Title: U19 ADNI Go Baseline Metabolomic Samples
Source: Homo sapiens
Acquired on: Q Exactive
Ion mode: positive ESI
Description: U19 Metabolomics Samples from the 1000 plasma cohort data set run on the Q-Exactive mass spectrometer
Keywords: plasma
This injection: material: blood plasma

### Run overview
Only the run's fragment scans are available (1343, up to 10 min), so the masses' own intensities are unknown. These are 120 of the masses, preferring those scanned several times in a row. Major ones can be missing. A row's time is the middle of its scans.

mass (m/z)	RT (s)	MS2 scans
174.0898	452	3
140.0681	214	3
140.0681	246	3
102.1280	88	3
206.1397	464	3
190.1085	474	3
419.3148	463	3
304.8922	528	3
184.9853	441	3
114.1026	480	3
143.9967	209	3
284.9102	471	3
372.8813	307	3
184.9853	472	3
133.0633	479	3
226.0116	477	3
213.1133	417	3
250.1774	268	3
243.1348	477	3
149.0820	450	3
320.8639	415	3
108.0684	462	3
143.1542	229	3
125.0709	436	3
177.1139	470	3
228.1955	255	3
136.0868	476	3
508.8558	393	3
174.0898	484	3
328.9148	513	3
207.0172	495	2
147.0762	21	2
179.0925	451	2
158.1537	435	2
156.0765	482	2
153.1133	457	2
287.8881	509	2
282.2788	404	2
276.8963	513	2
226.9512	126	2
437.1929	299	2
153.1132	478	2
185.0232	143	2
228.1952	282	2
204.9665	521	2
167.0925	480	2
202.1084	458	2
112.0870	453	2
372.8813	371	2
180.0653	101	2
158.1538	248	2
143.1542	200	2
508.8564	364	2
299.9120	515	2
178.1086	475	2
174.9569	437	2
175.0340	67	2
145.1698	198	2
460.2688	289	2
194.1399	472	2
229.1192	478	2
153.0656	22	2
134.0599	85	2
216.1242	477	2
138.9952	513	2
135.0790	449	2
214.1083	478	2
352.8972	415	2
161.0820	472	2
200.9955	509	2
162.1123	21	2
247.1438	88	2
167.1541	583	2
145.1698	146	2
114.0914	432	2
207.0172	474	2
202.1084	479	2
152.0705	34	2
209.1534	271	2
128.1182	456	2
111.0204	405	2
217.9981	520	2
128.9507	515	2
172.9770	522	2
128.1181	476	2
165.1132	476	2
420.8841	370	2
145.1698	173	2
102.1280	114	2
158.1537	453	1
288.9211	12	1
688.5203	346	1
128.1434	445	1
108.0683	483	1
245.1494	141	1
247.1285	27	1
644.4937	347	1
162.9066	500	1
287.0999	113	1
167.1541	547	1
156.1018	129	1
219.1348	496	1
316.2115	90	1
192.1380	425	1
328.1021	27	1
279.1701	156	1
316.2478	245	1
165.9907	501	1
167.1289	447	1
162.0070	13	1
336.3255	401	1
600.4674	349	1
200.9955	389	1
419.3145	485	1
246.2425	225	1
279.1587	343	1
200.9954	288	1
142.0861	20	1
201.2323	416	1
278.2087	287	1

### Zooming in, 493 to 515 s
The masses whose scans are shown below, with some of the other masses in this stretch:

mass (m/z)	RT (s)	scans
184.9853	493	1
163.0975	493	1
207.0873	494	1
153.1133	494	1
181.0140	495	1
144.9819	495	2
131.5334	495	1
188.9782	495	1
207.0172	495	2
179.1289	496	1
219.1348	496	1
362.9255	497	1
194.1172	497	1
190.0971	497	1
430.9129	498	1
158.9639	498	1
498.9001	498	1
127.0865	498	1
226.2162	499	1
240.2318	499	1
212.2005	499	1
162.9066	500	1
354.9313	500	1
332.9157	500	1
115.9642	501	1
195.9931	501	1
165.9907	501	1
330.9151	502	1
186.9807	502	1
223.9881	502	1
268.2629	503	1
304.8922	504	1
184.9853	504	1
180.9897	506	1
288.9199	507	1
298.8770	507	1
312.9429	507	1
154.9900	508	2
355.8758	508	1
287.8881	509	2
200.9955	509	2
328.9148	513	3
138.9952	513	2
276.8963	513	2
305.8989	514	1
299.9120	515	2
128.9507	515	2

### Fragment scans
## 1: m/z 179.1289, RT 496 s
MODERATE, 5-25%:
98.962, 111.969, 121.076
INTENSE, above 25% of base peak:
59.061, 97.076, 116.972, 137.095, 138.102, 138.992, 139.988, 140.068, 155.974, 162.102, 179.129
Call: Composition C9H15N4+; not identified further. This scan alone may not settle the call.

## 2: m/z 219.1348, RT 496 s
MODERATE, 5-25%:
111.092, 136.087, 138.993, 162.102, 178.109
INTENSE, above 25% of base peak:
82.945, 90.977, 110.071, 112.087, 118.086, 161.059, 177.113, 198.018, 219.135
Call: Composition C10H15N6+; not identified further. This scan alone may not settle the call.

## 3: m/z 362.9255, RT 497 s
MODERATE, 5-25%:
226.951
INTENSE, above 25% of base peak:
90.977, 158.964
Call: Reads as salt cluster ion.

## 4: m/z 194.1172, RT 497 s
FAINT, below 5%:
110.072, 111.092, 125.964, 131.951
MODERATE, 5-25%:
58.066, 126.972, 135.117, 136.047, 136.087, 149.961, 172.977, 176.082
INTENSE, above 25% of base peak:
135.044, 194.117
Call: Ion C11H16NO2+, likely [M+H]+ of C11H15NO2; structure open.
Assigned peaks:
- 194.117: C11H16NO2+ (precursor)
- 135.117: C10H15+
- 135.044: C8H7O2+
- 58.066: C3H8N+

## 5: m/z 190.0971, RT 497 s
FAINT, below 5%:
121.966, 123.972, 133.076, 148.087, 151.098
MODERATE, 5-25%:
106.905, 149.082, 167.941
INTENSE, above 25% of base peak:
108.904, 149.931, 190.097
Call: Reads as inorganic or metal-containing ion. This scan alone may not settle the call.

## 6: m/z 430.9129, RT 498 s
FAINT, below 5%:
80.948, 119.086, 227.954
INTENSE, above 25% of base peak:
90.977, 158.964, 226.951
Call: Reads as salt cluster ion.

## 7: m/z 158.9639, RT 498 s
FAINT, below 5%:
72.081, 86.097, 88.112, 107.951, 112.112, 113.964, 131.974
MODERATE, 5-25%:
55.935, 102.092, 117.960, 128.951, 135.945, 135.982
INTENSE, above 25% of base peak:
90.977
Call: Reads as salt cluster ion.

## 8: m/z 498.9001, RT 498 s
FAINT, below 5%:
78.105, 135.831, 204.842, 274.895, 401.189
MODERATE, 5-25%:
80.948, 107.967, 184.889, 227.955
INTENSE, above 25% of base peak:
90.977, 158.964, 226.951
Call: Reads as salt cluster ion.

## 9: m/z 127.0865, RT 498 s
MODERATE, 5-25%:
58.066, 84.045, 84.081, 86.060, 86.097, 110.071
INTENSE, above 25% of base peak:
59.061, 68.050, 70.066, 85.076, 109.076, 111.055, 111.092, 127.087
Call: Ion C6H11N2O+, likely [M+H]+ of C6H10N2O; structure open.
Assigned peaks:
- 127.087: C6H11N2O+ (precursor)
- 111.055: C5H7N2O+
- 109.076: C6H9N2+
- 86.060: C4H8NO+
- 85.076: C4H9N2+
- 84.081: C5H10N+
- 84.045: C4H6NO+
- 70.066: C4H8N+
- 68.050: C4H6N+
- 59.061: C2H7N2+
- 58.066: C3H8N+

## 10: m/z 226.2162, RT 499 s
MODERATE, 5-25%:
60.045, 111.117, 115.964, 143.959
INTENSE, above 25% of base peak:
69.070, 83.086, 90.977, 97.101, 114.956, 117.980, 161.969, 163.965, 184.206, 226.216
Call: Reads as inorganic or metal-containing ion.

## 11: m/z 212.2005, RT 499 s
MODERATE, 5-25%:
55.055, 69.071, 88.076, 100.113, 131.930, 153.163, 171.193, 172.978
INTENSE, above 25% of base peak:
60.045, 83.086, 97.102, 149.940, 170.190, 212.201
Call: Ion C13H26NO+, likely [M+H]+ of C13H25NO; structure open.
Assigned peaks:
- 212.201: C13H26NO+ (precursor)
- 170.190: C11H24N+
- 153.163: C11H21+
- 100.113: C6H14N+
- 97.102: C7H13+
- 88.076: C4H10NO+
- 83.086: C6H11+
- 69.071: C5H9+
- 60.045: C2H6NO+
- 55.055: C4H7+

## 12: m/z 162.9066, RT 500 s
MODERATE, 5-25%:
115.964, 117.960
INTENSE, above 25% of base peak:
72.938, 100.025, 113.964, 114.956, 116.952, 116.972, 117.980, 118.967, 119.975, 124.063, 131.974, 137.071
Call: Reads as inorganic or metal-containing ion.

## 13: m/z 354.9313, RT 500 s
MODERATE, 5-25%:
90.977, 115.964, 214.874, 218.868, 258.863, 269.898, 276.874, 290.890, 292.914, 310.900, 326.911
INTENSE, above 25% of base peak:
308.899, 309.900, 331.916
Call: Reads as inorganic or metal-containing ion.

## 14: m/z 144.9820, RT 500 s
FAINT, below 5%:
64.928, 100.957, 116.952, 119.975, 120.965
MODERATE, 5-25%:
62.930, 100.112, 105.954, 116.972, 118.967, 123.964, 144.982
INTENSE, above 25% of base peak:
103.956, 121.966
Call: Reads as inorganic or metal-containing ion.

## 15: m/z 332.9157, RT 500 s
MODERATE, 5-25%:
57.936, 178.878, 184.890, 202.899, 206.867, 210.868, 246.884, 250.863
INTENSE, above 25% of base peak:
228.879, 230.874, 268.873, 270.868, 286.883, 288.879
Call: Reads as inorganic or metal-containing ion.

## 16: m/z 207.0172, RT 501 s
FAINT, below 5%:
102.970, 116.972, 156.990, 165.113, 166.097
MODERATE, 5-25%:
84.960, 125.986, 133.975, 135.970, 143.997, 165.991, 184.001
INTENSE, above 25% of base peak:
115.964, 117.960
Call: Reads as inorganic or metal-containing ion.

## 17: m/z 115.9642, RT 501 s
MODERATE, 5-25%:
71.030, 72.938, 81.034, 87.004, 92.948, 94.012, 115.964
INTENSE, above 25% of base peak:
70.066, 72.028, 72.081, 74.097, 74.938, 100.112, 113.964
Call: No formula scored well. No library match.

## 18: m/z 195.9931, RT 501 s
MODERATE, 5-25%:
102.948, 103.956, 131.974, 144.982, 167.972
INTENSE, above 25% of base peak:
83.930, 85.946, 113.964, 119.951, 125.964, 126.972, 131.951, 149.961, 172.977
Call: Reads as inorganic or metal-containing ion.

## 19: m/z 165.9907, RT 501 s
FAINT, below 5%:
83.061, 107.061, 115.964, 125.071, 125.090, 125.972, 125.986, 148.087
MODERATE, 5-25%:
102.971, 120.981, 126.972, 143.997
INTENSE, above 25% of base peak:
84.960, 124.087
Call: Reads as inorganic or metal-containing ion. This scan alone may not settle the call.

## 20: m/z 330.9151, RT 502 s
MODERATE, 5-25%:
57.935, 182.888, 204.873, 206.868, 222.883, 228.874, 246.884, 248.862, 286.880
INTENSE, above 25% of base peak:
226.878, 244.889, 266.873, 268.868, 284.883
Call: Reads as inorganic or metal-containing ion.

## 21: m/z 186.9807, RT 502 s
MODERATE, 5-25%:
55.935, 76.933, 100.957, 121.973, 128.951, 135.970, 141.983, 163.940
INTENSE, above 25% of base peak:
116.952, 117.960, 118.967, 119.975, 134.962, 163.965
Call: Reads as inorganic or metal-containing ion.

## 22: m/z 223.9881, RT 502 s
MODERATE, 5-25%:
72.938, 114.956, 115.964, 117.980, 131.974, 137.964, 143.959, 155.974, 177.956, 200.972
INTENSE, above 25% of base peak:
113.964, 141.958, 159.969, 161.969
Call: Reads as inorganic or metal-containing ion.

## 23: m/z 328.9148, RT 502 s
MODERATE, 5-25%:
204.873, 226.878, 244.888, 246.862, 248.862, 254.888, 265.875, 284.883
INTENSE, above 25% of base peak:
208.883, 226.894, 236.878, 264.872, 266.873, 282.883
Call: Reads as inorganic or metal-containing ion.

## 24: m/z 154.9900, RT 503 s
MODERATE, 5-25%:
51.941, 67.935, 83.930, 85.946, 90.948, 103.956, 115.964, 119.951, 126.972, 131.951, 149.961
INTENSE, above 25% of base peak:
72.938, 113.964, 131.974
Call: Reads as inorganic or metal-containing ion.

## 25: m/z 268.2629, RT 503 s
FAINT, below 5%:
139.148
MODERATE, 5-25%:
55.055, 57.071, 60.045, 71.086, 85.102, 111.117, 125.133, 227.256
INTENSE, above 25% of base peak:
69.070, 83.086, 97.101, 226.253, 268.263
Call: Tentative composition C17H34NO+.
Assigned peaks:
- 268.263: C17H34NO+ (precursor)
- 226.253: C15H32N+
- 139.148: C10H19+
- 125.133: C9H17+
- 111.117: C8H15+
- 97.101: C7H13+
- 85.102: C6H13+
- 83.086: C6H11+
- 71.086: C5H11+
- 69.070: C5H9+
- 60.045: C2H6NO+
- 57.071: C4H9+
- 55.055: C4H7+

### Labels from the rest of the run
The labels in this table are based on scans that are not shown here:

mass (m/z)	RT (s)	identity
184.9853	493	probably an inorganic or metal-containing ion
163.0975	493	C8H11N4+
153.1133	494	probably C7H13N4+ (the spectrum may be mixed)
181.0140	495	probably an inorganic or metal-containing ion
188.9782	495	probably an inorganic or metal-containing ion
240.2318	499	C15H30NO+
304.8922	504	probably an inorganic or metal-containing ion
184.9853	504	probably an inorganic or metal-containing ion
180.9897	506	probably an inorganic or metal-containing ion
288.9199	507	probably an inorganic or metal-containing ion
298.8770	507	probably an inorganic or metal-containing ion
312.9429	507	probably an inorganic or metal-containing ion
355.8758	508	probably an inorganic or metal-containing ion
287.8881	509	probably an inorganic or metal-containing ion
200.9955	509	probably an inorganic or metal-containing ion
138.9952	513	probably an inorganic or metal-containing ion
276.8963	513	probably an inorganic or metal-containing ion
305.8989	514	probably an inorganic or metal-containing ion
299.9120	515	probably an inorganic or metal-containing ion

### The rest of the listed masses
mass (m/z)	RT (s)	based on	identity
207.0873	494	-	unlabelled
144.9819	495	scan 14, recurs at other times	probably an inorganic or metal-containing ion (perhaps background, or a peak's tail)
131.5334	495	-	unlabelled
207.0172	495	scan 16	probably an inorganic or metal-containing ion
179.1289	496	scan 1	probably C9H15N4+
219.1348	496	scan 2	probably C10H15N6+
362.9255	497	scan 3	probably a salt cluster ion
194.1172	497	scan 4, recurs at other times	probably C11H15NO2 [M+H]+ (perhaps background, or a peak's tail)
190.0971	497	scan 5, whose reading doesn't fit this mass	unlabelled
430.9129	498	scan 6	probably a salt cluster ion
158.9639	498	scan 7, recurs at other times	probably a salt cluster ion (perhaps background, or a peak's tail)
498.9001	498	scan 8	probably a salt cluster ion
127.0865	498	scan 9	probably C6H10N2O [M+H]+
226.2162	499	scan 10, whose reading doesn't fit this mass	unlabelled
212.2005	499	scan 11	probably C13H25NO [M+H]+
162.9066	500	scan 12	probably an inorganic or metal-containing ion
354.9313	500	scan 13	probably an inorganic or metal-containing ion
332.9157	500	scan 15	probably an inorganic or metal-containing ion
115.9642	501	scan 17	unlabelled
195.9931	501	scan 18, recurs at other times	probably an inorganic or metal-containing ion (perhaps background, or a peak's tail)
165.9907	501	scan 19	probably an inorganic or metal-containing ion
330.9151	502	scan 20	probably an inorganic or metal-containing ion
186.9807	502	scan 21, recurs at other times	probably an inorganic or metal-containing ion (perhaps background, or a peak's tail)
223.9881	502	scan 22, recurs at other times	probably an inorganic or metal-containing ion (perhaps background, or a peak's tail)
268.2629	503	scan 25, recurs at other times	tentatively C17H34NO+ (perhaps background, or a peak's tail)
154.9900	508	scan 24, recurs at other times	probably an inorganic or metal-containing ion (perhaps background, or a peak's tail)
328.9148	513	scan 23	probably an inorganic or metal-containing ion
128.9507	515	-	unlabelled